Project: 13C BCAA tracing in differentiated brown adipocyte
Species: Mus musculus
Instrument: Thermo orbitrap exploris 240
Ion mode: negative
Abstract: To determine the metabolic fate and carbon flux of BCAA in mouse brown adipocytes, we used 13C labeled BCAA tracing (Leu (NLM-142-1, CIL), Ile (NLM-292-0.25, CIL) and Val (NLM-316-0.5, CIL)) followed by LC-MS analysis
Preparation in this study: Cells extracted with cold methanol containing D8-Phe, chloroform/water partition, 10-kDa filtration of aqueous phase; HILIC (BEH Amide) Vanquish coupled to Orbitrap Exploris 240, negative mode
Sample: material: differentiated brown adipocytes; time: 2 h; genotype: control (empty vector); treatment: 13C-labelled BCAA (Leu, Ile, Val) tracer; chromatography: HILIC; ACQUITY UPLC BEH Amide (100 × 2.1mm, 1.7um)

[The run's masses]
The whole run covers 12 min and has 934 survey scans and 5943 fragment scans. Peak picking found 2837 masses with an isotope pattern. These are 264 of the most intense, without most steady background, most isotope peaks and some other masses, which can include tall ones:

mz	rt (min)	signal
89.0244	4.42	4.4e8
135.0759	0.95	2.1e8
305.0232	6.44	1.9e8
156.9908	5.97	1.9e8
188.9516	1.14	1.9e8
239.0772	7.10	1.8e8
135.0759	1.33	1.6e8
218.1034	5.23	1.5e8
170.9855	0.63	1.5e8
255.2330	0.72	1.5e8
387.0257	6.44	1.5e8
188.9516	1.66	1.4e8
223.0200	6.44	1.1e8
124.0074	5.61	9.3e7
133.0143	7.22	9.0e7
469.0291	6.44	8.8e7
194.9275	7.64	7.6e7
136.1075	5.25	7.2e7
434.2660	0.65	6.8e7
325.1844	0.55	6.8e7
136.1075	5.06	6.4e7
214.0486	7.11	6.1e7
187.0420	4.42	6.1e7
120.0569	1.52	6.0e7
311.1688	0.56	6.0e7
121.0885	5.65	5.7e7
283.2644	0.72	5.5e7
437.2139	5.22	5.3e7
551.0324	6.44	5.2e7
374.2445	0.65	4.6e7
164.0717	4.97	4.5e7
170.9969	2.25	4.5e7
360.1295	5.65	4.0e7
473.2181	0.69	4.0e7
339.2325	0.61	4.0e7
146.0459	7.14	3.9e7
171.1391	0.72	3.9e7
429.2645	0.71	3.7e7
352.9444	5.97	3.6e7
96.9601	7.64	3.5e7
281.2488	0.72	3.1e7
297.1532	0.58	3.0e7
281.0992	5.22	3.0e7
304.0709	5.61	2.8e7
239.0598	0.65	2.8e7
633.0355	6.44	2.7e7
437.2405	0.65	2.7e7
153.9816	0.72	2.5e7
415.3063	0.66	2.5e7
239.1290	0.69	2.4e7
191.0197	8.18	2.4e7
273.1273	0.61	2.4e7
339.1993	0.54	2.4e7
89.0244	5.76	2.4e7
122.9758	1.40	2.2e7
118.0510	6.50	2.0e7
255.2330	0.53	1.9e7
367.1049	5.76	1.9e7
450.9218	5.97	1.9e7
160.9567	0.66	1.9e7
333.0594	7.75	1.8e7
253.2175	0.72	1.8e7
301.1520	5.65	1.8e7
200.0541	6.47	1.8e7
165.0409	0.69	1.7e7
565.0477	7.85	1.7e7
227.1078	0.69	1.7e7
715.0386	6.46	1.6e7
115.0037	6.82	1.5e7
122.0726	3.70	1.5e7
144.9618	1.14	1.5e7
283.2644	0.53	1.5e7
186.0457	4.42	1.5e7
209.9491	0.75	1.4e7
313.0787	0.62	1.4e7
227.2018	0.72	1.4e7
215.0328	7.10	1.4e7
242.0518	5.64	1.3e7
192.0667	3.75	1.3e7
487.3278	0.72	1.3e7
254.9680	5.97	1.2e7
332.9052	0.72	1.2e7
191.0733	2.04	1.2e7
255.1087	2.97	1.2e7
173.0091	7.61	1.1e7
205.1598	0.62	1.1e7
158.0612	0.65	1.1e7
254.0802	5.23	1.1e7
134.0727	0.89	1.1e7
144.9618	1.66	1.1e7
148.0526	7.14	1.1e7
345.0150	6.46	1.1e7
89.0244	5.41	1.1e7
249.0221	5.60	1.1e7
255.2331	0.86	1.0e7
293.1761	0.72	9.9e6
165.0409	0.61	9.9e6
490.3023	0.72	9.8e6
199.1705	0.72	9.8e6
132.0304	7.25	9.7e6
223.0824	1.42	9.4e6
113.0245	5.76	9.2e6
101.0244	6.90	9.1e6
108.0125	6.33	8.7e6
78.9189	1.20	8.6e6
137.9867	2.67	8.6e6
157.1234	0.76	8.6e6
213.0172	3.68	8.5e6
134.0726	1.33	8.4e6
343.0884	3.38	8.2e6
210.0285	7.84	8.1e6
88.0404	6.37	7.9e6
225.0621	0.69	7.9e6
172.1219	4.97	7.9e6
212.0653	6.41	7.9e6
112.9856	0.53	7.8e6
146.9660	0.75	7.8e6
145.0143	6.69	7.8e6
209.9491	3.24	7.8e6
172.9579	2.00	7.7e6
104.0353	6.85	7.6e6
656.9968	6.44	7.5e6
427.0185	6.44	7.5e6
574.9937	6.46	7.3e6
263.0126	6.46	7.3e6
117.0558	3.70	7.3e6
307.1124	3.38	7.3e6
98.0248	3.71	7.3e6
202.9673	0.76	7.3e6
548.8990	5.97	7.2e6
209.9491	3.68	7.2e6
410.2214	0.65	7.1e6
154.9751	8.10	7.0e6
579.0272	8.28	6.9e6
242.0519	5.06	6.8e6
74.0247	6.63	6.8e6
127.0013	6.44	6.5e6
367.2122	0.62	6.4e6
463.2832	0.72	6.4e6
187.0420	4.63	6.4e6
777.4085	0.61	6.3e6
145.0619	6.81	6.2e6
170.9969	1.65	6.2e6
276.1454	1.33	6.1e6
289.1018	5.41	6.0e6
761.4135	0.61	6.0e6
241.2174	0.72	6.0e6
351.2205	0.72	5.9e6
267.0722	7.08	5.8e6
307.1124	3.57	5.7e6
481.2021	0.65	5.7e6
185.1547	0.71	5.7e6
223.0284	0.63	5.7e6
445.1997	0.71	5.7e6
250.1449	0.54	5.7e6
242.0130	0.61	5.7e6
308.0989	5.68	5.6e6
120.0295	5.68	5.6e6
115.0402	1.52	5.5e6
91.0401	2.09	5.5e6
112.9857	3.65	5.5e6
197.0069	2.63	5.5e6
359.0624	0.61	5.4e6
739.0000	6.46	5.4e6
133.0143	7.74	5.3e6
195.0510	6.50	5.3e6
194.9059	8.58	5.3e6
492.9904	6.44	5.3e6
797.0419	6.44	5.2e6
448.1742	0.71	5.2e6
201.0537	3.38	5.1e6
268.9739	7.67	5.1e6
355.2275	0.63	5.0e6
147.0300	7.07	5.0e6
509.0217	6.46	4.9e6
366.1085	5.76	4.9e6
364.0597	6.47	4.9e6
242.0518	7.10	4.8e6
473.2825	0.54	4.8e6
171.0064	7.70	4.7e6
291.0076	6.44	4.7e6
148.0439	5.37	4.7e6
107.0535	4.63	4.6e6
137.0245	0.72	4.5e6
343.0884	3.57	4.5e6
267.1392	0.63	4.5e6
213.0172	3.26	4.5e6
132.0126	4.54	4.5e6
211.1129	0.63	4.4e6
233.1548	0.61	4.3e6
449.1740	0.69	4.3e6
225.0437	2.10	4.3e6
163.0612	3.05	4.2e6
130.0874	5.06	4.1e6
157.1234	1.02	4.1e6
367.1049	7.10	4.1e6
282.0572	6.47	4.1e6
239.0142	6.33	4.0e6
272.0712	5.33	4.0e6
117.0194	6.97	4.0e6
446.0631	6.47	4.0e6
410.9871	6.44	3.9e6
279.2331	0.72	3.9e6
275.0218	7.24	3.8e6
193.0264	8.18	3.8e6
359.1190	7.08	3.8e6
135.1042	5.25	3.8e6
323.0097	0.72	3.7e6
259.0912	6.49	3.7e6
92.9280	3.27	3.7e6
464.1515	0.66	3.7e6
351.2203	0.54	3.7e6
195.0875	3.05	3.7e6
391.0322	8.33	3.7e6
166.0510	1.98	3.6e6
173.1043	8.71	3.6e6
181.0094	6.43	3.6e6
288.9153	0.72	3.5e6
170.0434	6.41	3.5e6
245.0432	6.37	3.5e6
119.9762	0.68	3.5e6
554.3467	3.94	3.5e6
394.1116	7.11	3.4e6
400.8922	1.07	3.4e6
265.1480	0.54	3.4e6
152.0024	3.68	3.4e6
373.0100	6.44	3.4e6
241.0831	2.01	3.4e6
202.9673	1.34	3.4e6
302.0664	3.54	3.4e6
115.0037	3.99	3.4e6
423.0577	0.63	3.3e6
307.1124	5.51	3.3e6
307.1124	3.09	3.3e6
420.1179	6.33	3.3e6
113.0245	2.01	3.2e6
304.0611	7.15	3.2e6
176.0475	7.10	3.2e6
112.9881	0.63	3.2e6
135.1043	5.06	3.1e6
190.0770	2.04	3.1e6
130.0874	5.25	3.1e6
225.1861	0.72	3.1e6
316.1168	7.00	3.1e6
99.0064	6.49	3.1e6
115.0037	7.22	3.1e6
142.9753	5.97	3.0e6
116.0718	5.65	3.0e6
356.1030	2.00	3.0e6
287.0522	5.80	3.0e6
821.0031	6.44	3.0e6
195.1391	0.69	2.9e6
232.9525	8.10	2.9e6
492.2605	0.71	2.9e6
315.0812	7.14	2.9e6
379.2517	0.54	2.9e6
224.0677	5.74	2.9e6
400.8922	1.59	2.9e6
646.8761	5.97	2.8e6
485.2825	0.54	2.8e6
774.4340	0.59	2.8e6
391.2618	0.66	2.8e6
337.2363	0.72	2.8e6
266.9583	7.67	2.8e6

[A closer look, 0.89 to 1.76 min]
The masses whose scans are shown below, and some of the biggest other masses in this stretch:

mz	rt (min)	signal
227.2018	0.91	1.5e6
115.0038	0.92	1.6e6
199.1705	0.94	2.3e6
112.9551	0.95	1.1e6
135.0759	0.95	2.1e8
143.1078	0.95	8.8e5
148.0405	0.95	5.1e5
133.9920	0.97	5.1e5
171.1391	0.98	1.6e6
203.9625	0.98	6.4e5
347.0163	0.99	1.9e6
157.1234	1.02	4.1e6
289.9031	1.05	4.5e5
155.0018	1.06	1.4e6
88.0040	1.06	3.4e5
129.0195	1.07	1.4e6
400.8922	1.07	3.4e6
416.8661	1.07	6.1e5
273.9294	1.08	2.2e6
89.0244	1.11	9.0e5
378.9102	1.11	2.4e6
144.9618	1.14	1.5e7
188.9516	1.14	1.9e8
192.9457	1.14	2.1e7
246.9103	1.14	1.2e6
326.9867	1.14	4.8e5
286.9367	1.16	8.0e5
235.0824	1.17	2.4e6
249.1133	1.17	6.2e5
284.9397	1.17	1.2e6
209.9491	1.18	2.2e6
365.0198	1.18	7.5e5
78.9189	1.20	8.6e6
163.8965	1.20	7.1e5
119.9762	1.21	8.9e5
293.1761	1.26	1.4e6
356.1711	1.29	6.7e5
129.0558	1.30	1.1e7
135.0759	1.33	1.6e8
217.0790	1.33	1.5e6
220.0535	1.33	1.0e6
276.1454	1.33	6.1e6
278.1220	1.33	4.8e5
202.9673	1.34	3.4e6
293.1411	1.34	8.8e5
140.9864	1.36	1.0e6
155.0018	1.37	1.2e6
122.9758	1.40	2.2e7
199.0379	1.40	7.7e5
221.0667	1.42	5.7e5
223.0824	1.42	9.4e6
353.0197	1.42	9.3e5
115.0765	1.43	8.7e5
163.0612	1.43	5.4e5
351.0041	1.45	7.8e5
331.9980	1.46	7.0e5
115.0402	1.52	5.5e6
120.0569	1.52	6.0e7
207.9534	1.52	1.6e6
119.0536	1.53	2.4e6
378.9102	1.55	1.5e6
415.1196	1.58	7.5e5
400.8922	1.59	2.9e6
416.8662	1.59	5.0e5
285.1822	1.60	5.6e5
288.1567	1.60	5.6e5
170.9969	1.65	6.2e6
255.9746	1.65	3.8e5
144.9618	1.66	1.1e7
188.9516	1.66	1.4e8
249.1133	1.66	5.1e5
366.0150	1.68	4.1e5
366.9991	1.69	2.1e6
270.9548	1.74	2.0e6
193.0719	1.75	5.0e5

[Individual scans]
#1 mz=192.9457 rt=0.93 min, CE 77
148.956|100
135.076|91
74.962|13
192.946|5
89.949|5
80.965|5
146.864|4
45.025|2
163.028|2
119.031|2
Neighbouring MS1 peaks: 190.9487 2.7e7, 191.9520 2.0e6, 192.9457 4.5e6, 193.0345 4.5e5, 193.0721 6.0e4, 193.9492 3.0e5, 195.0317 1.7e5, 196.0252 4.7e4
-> Likely inorganic or metal-containing ion.

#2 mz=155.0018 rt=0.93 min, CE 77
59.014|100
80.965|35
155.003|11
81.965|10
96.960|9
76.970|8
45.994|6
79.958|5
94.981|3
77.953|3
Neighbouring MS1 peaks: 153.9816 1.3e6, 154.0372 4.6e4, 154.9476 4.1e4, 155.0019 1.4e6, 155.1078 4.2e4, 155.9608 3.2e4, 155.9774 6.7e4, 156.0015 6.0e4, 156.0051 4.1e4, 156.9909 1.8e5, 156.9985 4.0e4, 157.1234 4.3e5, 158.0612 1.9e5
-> Best ion formula, uncertain: C3H7O5S-. This spectrum alone may not be enough to confirm it.
Peak assignments:
- 155.003: C3H7O5S- (precursor)
- 96.960: HO4S- (C3H6O lost)
- 80.965: HO3S- (C3H6O2 lost)
- 76.970: CHO2S- (C2H6O3 lost)
- 59.014: C2H3O2- (CH4O3S lost)

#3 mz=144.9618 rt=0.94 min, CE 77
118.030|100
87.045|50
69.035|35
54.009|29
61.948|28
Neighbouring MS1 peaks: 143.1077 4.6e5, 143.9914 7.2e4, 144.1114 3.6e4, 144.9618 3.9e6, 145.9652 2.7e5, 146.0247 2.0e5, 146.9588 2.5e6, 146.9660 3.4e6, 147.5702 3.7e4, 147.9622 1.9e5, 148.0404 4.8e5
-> The ion is C6H3Cl2-. May be an in-source fragment. Some main peaks are unassigned, so the spectrum may be mixed.

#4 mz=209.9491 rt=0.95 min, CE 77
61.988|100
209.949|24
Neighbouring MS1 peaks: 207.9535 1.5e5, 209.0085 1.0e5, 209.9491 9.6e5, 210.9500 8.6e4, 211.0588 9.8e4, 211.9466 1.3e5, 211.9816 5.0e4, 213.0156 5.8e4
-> Likely inorganic or metal-containing ion. This scan alone may not settle the call.

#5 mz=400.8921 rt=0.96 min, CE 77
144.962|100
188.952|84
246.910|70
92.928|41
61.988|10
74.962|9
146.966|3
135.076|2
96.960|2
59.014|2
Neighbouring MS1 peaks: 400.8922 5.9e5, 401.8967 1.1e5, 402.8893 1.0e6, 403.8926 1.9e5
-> Likely inorganic or metal-containing ion.

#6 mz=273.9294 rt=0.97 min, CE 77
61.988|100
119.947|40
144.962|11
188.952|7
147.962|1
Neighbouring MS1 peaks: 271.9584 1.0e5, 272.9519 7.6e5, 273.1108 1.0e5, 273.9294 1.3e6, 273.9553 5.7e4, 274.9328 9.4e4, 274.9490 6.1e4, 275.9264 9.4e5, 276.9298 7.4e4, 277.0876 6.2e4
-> Likely inorganic or metal-containing ion.

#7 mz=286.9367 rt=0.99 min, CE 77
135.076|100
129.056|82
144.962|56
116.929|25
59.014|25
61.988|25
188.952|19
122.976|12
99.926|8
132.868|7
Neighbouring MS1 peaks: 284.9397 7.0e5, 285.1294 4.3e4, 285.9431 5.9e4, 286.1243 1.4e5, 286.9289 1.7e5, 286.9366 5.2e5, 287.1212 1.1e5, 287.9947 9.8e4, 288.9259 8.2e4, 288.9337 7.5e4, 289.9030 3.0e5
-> Likely inorganic or metal-containing ion. This scan alone may not settle the call.

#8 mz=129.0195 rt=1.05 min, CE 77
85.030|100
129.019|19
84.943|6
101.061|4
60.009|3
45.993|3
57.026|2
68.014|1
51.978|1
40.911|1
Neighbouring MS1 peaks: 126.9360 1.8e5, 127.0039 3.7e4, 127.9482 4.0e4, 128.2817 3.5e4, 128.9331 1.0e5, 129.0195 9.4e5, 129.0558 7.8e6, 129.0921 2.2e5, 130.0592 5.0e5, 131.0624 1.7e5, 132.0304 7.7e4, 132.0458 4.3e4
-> C5H5O4-; most likely C5H6O4 as [M-H]-. No structure assigned.
Peak assignments:
- 129.019: C5H5O4- (precursor)
- 85.030: C4H5O2- (CO2 lost)
Possible structures for C5H6O4 [M-H]- (probability):
- Itaconic acid, C=C(CC(=O)O)C(=O)O, p=34%
- something else, p=66%

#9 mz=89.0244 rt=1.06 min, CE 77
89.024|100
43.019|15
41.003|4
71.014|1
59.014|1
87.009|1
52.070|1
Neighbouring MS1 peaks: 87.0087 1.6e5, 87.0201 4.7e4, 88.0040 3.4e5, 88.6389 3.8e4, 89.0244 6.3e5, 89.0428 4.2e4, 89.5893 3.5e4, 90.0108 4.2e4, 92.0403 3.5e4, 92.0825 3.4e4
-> The ion is C3H5O3-.
Peak assignments:
- 89.024: C3H5O3- (precursor)
- 71.014: C3H3O2- (H2O lost)
- 59.014: C2H3O2- (CH2O lost)
- 43.019: C2H3O- (CH2O2 lost)
- 41.003: C2HO- (CH4O2 lost)

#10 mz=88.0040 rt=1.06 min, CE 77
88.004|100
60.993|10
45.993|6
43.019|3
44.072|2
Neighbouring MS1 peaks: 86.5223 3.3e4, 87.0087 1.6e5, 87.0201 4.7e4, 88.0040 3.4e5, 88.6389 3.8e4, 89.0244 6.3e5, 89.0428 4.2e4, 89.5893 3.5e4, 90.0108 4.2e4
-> The ion is C2H2NO3-. Likely class: Carboxylic acids and derivatives.
Peak assignments:
- 88.004: C2H2NO3- (precursor)
- 60.993: CHO3- (HCN lost)

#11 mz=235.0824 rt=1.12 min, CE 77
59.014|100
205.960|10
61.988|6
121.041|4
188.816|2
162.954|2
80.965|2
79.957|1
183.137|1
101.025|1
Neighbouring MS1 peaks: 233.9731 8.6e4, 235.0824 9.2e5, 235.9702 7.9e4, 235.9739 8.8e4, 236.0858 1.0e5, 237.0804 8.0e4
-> The ion is C9H15O7-.
Peak assignments:
- 59.014: C2H3O2-

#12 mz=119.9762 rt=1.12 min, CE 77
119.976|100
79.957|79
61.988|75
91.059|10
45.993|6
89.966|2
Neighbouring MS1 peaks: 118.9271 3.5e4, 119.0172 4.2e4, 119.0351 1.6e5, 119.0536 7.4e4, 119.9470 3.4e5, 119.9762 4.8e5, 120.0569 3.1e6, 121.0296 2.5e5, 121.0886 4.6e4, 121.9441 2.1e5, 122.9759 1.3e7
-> The ion is C2H2NO3S-.

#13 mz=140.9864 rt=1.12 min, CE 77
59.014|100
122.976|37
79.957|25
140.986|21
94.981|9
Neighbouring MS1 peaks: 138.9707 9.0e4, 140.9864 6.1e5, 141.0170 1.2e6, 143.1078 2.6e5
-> The ion is C2H5O5S-. Likely class: Organic sulfonic acids and derivatives.
Peak assignments:
- 140.986: C2H5O5S- (precursor)
- 122.976: C2H3O4S- (H2O lost)
- 94.981: CH3O3S- (CH2O2 lost)
- 59.014: C2H3O2- (H2O3S lost)

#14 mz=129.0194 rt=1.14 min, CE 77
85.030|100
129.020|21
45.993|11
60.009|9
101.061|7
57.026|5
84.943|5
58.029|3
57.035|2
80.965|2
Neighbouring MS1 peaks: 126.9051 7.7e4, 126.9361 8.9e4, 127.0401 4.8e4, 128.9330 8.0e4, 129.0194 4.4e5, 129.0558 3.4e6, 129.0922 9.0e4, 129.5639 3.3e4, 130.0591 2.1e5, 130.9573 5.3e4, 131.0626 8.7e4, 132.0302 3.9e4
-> C5H5O4-; most likely C5H6O4 as [M-H]-. No structure assigned.
Peak assignments:
- 129.020: C5H5O4- (precursor)
- 85.030: C4H5O2- (CO2 lost)
Possible structures for C5H6O4 [M-H]- (probability):
- Itaconic acid, C=C(CC(=O)O)C(=O)O, p=34%
- something else, p=66%

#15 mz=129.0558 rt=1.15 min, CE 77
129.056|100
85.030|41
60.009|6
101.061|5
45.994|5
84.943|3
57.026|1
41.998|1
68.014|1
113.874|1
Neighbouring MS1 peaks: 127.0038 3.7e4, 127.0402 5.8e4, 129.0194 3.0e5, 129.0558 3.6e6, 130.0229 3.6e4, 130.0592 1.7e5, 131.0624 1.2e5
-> C6H9O3-; most likely C6H10O3 as [M-H]-. No structure assigned.
Peak assignments:
- 129.056: C6H9O3- (precursor)
- 101.061: C5H9O2- (CO lost)
- 85.030: C4H5O2- (C2H4O lost)
Possible structures for C6H10O3 [M-H]- (probability):
- 2-Oxohexanoic acid, CCCCC(=O)C(=O)O, p=35%
- 2,4-dimethyloxetane-2-carboxylic acid, CC1CC(C)(C(=O)O)O1, p=7%
- 4-methyl-2-oxopentanoic acid, CC(C)CC(=O)C(=O)O, p=5%
- something else, p=53%

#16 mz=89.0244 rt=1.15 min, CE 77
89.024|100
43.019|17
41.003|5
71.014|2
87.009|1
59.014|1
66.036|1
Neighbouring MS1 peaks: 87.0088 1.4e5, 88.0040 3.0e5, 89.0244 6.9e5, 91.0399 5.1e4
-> The ion is C3H5O3-.
Peak assignments:
- 89.024: C3H5O3- (precursor)
- 71.014: C3H3O2- (H2O lost)
- 59.014: C2H3O2- (CH2O lost)
- 43.019: C2H3O- (CH2O2 lost)
- 41.003: C2HO- (CH4O2 lost)

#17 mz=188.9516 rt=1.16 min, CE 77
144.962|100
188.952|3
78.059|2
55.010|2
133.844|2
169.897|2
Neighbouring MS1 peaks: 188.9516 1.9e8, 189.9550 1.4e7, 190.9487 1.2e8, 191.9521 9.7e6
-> The ion is C7H3Cl2O2-.
Peak assignments:
- 188.952: C7H3Cl2O2- (precursor)
- 144.962: C6H3Cl2- (CO2 lost)

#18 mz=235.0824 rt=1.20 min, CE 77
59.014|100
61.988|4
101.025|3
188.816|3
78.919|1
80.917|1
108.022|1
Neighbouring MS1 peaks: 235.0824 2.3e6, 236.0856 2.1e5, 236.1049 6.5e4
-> The ion is C9H15O7-.
Peak assignments:
- 59.014: C2H3O2-

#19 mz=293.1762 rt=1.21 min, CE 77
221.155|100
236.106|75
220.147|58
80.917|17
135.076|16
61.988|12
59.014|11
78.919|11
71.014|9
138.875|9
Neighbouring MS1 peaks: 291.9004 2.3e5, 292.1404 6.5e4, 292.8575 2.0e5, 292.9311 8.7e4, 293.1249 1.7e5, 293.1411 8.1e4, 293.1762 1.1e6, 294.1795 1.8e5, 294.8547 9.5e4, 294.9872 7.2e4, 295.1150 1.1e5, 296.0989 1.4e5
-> The ion is C17H25O4-.
Peak assignments:
- 236.106: C13H16O4-•
- 221.155: C14H21O2- (C3H4O2 lost)
- 220.147: C14H20O2-•
- 71.014: C3H3O2-
- 59.014: C2H3O2-

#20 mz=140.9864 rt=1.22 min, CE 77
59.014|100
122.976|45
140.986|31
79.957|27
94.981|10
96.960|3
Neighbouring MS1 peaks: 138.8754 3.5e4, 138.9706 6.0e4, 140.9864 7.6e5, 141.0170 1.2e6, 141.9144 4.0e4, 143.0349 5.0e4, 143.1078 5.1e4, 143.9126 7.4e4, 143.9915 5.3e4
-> The ion is C2H5O5S-. Likely class: Organic sulfonic acids and derivatives.
Peak assignments:
- 140.986: C2H5O5S- (precursor)
- 122.976: C2H3O4S- (H2O lost)
- 94.981: CH3O3S- (CH2O2 lost)
- 59.014: C2H3O2- (H2O3S lost)

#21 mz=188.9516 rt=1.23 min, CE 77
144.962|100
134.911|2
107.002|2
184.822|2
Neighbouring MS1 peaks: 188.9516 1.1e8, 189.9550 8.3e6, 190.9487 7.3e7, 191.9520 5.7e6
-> C7H3Cl2O2-; most likely C7H4Cl2O2 as [M-H]-. No structure assigned.
Peak assignments:
- 144.962: C6H3Cl2- (CO2 lost)
Possible structures for C7H4Cl2O2 [M-H]- (probability):
- 2,4-Dichlorobenzoic acid, O=C(O)c1ccc(Cl)cc1Cl, p=41%
- 2,5-dichlorobenzoic acid, O=C(O)c1cc(Cl)ccc1Cl, p=12%
- 3,4-dichlorobenzoic acid, O=C(O)c1ccc(Cl)c(Cl)c1, p=12%
- something else, p=35%

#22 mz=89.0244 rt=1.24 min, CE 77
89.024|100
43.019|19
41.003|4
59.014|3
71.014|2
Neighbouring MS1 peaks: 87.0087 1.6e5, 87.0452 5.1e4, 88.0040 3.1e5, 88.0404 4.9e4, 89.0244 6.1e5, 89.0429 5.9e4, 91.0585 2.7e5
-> The ion is C3H5O3-.
Peak assignments:
- 89.024: C3H5O3- (precursor)
- 71.014: C3H3O2- (H2O lost)
- 59.014: C2H3O2- (CH2O lost)
- 43.019: C2H3O- (CH2O2 lost)
- 41.003: C2HO- (CH4O2 lost)

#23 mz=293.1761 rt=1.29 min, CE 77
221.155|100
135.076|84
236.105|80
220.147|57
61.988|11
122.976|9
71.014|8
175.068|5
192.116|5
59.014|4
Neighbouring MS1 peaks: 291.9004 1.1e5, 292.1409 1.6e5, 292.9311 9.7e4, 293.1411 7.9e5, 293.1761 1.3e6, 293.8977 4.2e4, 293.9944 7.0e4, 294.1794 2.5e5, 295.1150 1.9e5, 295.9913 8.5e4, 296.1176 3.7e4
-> The ion is C17H25O4-.
Peak assignments:
- 236.105: C13H16O4-•
- 221.155: C14H21O2- (C3H4O2 lost)
- 220.147: C14H20O2-•
- 71.014: C3H3O2-

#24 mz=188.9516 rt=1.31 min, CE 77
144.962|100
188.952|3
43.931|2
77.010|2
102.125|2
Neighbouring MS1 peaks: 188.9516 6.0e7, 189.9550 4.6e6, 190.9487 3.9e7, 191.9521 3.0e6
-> C7H3Cl2O2-; most likely C7H4Cl2O2 as [M-H]-. No structure assigned. Likely class: Benzene and substituted derivatives.
Peak assignments:
- 188.952: C7H3Cl2O2- (precursor)
- 144.962: C6H3Cl2- (CO2 lost)
Possible structures for C7H4Cl2O2 [M-H]- (probability):
- 2,4-Dichlorobenzoic acid, O=C(O)c1ccc(Cl)cc1Cl, p=41%
- 3,4-dichlorobenzoic acid, O=C(O)c1ccc(Cl)c(Cl)c1, p=15%
- 2,5-dichlorobenzoic acid, O=C(O)c1cc(Cl)ccc1Cl, p=14%
- something else, p=30%

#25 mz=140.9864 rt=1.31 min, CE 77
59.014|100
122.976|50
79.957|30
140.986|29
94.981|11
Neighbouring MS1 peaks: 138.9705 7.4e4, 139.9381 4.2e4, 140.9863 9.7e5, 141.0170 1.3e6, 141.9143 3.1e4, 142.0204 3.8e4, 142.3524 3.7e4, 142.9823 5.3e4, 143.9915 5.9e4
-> The ion is C2H5O5S-. Likely class: Organic sulfonic acids and derivatives.
Peak assignments:
- 140.986: C2H5O5S- (precursor)
- 122.976: C2H3O4S- (H2O lost)
- 94.981: CH3O3S- (CH2O2 lost)
- 59.014: C2H3O2- (H2O3S lost)

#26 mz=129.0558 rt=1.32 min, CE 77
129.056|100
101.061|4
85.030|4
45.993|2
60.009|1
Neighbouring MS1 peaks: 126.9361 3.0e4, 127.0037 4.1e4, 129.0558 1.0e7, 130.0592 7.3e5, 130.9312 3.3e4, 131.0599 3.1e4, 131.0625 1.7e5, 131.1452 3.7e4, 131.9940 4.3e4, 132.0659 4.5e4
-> C6H9O3-; most likely C6H10O3 as [M-H]-. No structure assigned.
Peak assignments:
- 129.056: C6H9O3- (precursor)
- 101.061: C5H9O2- (CO lost)
- 85.030: C4H5O2- (C2H4O lost)
Possible structures for C6H10O3 [M-H]- (probability):
- 2-Oxohexanoic acid, CCCCC(=O)C(=O)O, p=38%
- 4-methyl-2-oxopentanoic acid, CC(C)CC(=O)C(=O)O, p=7%
- 2,4-dimethyloxetane-2-carboxylic acid, CC1CC(C)(C(=O)O)O1, p=4%
- something else, p=51%

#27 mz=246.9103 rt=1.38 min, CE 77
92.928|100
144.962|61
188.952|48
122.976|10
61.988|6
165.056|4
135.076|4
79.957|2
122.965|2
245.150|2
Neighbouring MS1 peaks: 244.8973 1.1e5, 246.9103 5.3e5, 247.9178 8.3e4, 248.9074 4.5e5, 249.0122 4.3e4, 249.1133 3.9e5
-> Likely inorganic or metal-containing ion.

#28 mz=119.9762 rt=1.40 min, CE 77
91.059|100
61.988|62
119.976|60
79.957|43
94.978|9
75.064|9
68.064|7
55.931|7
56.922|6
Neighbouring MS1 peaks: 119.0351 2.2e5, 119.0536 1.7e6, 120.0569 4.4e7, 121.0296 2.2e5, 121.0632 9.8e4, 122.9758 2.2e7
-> Best ion formula, uncertain: C2H2NO3S-. The spectrum may be mixed.

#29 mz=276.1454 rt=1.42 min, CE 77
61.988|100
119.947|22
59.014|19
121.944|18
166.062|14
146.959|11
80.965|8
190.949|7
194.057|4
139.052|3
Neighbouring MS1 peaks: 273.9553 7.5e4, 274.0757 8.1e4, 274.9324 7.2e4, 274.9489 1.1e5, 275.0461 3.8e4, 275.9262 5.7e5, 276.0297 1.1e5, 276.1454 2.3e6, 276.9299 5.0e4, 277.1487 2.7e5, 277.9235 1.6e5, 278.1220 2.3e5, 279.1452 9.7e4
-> Candidate ion formulas, none certain: C12H22NO6- 0.52. By mass alone: 59.014 C2H3O2-.

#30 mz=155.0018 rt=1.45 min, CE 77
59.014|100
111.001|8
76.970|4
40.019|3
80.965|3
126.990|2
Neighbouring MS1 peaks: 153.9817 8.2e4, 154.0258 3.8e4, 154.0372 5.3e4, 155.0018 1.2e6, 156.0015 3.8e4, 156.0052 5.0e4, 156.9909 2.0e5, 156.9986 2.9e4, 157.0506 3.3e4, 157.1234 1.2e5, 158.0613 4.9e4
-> Best ion formula, uncertain: C3H7O5S-.
Peak assignments:
- 59.014: C2H3O2- (CH4O3S lost)
Possible structures for C3H8O5S [M-H]- (probability):
- 2,3-dihydroxypropyl hydrogen sulfite, O=S(O)OCC(O)CO, p=12%
- something else, p=88%

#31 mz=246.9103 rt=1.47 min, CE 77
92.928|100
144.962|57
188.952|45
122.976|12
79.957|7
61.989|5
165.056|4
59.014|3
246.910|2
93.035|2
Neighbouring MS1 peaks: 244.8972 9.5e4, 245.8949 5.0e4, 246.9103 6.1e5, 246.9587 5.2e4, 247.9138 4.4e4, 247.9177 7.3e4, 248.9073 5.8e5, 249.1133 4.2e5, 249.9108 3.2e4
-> Likely inorganic or metal-containing ion.

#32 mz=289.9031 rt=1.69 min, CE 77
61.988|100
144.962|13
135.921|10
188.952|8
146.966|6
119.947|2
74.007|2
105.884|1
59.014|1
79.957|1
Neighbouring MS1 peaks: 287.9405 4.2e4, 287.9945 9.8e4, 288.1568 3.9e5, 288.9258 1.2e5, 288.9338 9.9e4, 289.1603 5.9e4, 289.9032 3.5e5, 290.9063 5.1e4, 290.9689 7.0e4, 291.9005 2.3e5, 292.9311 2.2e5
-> Candidate ion formulas, none certain: C5H3Cl2NO7P- 0.16.

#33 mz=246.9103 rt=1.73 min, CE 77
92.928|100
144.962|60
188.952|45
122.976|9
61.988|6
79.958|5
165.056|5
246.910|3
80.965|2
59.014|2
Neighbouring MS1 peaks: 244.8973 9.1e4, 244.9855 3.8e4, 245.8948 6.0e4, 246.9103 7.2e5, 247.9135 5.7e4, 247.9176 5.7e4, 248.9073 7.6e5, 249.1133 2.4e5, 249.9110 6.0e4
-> Likely inorganic or metal-containing ion.

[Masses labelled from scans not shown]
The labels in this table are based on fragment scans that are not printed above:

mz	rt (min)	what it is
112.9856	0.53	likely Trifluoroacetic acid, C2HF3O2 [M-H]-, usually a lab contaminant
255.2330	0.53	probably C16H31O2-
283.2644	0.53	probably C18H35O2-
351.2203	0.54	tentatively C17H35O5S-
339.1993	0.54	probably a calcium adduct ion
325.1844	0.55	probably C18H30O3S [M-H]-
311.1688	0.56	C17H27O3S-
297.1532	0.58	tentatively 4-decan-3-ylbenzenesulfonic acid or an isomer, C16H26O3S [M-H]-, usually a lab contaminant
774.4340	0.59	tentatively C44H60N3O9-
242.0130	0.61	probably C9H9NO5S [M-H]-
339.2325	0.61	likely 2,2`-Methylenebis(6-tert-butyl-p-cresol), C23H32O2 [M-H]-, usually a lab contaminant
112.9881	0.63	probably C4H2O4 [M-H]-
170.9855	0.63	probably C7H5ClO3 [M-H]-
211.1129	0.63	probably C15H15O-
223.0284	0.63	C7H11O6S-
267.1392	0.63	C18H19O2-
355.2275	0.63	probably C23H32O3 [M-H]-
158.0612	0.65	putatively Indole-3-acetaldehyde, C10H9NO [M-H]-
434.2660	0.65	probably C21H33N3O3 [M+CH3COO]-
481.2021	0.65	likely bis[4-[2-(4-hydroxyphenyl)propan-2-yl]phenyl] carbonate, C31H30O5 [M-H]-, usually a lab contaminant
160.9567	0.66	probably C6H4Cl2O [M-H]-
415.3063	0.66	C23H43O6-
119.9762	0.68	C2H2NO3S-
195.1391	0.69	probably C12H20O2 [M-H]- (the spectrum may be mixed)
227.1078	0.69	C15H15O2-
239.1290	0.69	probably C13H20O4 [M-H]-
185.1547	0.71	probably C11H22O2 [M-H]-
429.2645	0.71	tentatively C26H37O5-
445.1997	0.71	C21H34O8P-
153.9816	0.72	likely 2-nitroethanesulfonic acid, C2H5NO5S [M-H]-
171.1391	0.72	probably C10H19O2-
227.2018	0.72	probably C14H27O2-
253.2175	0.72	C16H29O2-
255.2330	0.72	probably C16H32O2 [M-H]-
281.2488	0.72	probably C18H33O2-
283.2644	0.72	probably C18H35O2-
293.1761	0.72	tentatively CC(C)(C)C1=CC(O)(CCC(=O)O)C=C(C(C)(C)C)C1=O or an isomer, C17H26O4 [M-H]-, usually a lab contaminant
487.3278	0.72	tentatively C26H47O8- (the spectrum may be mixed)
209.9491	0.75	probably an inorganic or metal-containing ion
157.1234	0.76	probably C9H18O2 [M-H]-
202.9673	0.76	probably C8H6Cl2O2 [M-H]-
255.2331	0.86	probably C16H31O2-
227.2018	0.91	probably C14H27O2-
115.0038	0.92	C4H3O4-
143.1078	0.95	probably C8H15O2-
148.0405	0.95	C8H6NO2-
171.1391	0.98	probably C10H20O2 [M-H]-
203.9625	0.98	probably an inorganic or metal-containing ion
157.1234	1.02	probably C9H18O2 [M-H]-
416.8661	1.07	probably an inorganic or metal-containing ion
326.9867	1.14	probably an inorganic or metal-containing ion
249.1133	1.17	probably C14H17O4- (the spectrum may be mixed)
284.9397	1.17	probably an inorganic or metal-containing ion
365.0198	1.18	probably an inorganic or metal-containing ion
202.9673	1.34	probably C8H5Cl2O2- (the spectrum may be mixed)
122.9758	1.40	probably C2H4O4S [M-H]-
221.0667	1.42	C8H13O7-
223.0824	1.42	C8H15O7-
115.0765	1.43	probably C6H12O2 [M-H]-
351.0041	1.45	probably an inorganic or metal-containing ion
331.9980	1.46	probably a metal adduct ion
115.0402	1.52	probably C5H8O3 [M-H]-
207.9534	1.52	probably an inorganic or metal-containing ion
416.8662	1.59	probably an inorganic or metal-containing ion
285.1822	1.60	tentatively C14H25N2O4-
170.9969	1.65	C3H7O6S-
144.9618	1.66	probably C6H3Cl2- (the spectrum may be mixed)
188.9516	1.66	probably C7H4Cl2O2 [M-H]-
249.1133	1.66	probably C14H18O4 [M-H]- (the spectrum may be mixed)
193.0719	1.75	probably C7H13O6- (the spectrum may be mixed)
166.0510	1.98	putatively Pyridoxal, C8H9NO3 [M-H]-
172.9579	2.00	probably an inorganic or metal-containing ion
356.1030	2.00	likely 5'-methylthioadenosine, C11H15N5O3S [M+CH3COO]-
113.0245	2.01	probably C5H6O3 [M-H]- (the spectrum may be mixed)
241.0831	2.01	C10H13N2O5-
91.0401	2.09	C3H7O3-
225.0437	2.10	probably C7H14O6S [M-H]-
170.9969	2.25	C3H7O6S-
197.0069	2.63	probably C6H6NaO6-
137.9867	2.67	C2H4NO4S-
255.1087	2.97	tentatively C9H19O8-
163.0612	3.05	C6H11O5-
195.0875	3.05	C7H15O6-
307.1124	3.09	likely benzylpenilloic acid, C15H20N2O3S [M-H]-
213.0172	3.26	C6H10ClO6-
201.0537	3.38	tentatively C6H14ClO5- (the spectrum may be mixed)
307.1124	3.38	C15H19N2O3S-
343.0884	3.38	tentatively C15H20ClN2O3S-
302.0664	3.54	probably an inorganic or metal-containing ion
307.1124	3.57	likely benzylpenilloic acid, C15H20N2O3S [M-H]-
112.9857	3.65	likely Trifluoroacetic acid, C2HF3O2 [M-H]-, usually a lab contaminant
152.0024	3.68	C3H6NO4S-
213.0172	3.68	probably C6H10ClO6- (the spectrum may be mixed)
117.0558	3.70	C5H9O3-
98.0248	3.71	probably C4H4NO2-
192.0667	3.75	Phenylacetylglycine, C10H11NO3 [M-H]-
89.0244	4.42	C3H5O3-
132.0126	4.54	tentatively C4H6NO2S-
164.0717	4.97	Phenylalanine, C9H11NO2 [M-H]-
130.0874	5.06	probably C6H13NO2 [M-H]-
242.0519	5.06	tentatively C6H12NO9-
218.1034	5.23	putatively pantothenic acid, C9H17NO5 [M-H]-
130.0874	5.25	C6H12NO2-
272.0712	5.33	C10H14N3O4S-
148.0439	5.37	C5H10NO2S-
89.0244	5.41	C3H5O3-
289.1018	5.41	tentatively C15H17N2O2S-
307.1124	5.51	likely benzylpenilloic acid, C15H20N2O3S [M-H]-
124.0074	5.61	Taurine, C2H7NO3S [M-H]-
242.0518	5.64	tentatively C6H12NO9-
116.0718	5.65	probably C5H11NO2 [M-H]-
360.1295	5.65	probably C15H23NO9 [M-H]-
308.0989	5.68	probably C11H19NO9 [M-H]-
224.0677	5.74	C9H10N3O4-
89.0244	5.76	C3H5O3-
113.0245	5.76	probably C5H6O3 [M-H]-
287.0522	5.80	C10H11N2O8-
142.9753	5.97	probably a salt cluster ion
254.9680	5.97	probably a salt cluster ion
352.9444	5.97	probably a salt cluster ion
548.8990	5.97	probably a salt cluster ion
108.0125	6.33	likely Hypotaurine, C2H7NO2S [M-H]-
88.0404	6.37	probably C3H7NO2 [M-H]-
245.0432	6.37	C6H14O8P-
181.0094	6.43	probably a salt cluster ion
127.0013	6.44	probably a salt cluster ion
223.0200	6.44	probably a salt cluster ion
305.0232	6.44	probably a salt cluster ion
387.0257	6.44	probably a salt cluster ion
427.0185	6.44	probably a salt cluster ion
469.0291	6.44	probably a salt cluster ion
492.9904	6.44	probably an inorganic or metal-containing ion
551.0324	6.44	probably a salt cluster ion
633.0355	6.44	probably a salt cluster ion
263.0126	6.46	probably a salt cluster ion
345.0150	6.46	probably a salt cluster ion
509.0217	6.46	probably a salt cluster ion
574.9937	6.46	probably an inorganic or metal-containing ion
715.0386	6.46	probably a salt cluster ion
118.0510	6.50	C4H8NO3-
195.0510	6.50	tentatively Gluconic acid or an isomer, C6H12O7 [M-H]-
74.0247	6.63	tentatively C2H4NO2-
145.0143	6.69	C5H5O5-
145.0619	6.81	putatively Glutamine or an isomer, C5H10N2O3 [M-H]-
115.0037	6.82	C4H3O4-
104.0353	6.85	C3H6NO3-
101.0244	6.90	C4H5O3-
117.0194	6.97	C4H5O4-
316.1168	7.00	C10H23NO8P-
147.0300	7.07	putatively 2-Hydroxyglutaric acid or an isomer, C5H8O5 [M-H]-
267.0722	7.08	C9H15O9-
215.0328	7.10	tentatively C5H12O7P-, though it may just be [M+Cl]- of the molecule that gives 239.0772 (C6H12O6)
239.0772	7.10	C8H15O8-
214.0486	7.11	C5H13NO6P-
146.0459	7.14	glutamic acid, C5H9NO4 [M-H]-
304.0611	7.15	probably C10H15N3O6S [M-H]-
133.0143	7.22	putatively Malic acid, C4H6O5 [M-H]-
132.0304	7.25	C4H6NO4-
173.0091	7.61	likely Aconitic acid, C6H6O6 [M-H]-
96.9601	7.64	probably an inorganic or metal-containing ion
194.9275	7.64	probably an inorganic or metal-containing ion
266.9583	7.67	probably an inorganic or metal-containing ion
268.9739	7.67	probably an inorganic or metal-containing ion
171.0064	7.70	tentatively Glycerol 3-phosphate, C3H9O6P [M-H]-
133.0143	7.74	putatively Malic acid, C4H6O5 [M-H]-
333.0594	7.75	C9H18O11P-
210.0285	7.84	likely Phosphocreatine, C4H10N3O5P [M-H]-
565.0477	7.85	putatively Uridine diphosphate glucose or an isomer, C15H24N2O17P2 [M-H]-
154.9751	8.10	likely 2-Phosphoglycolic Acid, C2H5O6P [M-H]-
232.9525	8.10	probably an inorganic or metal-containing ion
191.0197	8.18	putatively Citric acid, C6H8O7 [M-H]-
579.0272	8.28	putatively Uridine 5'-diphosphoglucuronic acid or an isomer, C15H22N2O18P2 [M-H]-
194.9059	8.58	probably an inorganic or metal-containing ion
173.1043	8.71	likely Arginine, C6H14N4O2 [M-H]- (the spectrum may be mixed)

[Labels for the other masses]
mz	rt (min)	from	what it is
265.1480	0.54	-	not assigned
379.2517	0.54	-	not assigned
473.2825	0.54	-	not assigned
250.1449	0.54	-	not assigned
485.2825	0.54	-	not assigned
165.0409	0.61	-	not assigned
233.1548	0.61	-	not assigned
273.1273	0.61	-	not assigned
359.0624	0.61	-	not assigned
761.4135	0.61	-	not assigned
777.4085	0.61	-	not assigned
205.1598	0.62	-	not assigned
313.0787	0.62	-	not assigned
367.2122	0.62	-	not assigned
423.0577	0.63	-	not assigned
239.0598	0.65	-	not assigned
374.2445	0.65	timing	probably [M-H]- of the molecule that gives 434.2660 (C21H33N3O3)
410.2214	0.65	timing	probably [M+Cl]- of the molecule that gives 434.2660 (C21H33N3O3)
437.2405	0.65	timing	probably [M+NO3]- of the molecule that gives 434.2660 (C21H33N3O3)
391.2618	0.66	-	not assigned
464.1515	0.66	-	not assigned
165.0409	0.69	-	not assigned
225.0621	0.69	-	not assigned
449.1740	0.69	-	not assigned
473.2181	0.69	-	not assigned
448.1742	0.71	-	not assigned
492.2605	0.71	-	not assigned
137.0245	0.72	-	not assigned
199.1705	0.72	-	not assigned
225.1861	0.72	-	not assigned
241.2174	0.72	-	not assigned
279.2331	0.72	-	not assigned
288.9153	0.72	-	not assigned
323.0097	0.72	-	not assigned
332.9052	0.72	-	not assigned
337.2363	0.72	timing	probably [M-H+CH3COONa]- of the molecule that gives 255.2330 (C16H32O2)
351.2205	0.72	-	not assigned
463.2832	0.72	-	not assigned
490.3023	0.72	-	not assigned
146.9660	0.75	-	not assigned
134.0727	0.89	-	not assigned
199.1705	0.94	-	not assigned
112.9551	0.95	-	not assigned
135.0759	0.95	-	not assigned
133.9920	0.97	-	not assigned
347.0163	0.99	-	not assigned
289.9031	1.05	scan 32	not assigned
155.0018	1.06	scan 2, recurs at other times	tentatively C3H7O5S- (perhaps background, or a peak's tail)
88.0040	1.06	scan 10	C2H2NO3-
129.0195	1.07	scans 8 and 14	probably C5H6O4 [M-H]-
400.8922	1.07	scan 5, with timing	probably [2M+Na-2H]- of the molecule that gives 188.9516 (C7H4Cl2O2)
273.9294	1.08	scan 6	probably an inorganic or metal-containing ion
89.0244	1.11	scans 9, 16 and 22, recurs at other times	C3H5O3- (perhaps background, or a peak's tail)
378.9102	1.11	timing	probably [2M-H]- of the molecule that gives 188.9516 (C7H4Cl2O2)
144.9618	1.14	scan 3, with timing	C6H3Cl2-, probably an in-source fragment of the molecule that gives 188.9516 (C7H4Cl2O2)
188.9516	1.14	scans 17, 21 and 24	probably C7H4Cl2O2 [M-H]-
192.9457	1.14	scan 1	probably an inorganic or metal-containing ion
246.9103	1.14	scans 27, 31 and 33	probably an inorganic or metal-containing ion
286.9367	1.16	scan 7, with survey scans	probably an isotope peak of 284.9397
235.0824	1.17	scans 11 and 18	C9H15O7-
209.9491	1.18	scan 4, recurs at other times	probably an inorganic or metal-containing ion (perhaps background, or a peak's tail)
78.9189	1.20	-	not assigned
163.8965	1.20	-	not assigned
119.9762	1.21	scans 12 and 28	C2H2NO3S-
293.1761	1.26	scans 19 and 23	C17H25O4-
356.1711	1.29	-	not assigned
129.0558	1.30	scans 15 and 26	probably C6H10O3 [M-H]-
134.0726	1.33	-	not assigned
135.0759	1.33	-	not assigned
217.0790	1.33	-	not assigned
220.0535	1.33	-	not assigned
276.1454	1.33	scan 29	not assigned
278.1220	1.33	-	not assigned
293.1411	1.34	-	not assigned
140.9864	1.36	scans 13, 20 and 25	C2H5O5S-
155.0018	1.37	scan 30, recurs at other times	tentatively C3H7O5S- (perhaps background, or a peak's tail)
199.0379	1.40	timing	probably [M+Cl]- of the molecule that gives 223.0824 (C6H12O5)
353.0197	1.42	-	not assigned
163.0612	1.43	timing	probably [M-H]- of the molecule that gives 223.0824 (C6H12O5)
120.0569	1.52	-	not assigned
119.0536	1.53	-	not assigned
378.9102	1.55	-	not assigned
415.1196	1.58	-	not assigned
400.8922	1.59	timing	probably [2M+Na-2H]- of the molecule that gives 188.9516 (C7H4Cl2O2)
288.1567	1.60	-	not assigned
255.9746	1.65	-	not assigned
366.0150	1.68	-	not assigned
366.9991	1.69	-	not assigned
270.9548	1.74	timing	probably [M-H+CH3COONa]- of the molecule that gives 188.9516 (C7H4Cl2O2)
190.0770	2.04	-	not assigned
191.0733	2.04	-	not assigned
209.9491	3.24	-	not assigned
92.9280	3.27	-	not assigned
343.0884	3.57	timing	probably [M+Cl]- of the molecule that gives 307.1124 (likely benzylpenilloic acid)
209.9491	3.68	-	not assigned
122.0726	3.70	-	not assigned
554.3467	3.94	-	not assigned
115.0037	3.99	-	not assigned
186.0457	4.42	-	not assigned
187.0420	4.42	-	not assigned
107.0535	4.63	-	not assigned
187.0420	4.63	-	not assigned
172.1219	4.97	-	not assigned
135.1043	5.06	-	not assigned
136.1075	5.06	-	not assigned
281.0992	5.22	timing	probably [M+NO3]- of the molecule that gives 218.1034 (putatively pantothenic acid)
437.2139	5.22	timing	probably [2M-H]- of the molecule that gives 218.1034 (putatively pantothenic acid)
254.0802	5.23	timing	probably [M+Cl]- of the molecule that gives 218.1034 (putatively pantothenic acid)
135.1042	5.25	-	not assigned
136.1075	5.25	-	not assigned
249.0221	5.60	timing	probably [2M-H]- of the molecule that gives 124.0074 (Taurine)
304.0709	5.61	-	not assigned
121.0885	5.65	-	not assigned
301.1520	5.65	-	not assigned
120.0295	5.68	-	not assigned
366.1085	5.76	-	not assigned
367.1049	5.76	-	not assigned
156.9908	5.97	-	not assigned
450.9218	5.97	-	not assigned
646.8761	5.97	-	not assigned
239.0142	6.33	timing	probably [2M+Na-2H]- of the molecule that gives 108.0125 (likely Hypotaurine)
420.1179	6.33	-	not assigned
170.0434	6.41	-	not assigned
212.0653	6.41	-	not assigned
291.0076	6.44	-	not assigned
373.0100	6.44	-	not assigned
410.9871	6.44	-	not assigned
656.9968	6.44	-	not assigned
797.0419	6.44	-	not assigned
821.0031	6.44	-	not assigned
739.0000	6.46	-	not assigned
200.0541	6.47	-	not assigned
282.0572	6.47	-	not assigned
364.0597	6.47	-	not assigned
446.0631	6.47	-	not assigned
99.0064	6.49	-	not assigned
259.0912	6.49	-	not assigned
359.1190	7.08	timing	probably [2M-H]- of the molecule that gives 239.0772 (C6H12O6)
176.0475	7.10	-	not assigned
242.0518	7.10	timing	probably [M+NO3]- of the molecule that gives 239.0772 (C6H12O6)
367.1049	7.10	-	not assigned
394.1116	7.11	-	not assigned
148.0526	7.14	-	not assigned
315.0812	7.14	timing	probably [2M+Na-2H]- of the molecule that gives 146.0459 (glutamic acid)
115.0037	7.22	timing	probably [M-H-H2O]- of the molecule that gives 133.0143 (putatively Malic acid)
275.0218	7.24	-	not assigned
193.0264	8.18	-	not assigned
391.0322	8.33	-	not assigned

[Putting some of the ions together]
- At 0.65 min, 4 masses probably come from one molecule, C21H33N3O3: 434.2660 [M+CH3COO]-, 374.2445 [M-H]-, 410.2214 [M+Cl]- and 437.2405 [M+NO3]-.
- At 0.72 min, 2 masses probably come from one molecule, C16H32O2: 255.2330 [M-H]- and 337.2363 [M-H+CH3COONa]-.
- At 1.14 min, 4 masses probably come from one molecule, C7H4Cl2O2: 188.9516 [M-H]-, 378.9102 [2M-H]-, 400.8922 [2M+Na-2H]- and 144.9618 fragment.
- At 1.42 min, 3 masses probably come from one molecule, C6H12O5: 223.0824 [M+CH3COO]-, 163.0612 [M-H]- and 199.0379 [M+Cl]-.
- At 1.66 min, 3 masses probably come from one molecule, C7H4Cl2O2: 188.9516 [M-H]-, 270.9548 [M-H+CH3COONa]- and 400.8922 [2M+Na-2H]-.
- At 3.57 min, 2 masses probably come from one molecule, likely benzylpenilloic acid (C15H20N2O3S): 307.1124 [M-H]- and 343.0884 [M+Cl]-.
- At 5.23 min, 4 masses probably come from one molecule, putatively pantothenic acid (C9H17NO5): 218.1034 [M-H]-, 254.0802 [M+Cl]-, 281.0992 [M+NO3]- and 437.2139 [2M-H]-.
- At 5.61 min, 2 masses probably come from one molecule, Taurine (C2H7NO3S): 124.0074 [M-H]- and 249.0221 [2M-H]-.
- At 6.33 min, 2 masses probably come from one molecule, likely Hypotaurine (C2H7NO2S): 108.0125 [M-H]- and 239.0142 [2M+Na-2H]-.
- At 7.10 min, 3 masses probably come from one molecule, C6H12O6: 239.0772 [M+CH3COO]-, 242.0518 [M+NO3]- and 359.1190 [2M-H]-.
- At 7.14 min, 2 masses probably come from one molecule, glutamic acid (C5H9NO4): 146.0459 [M-H]- and 315.0812 [2M+Na-2H]-.
- At 7.22 min, 2 masses probably come from one molecule, putatively Malic acid (C4H6O5): 133.0143 [M-H]- and 115.0037 [M-H-H2O]-.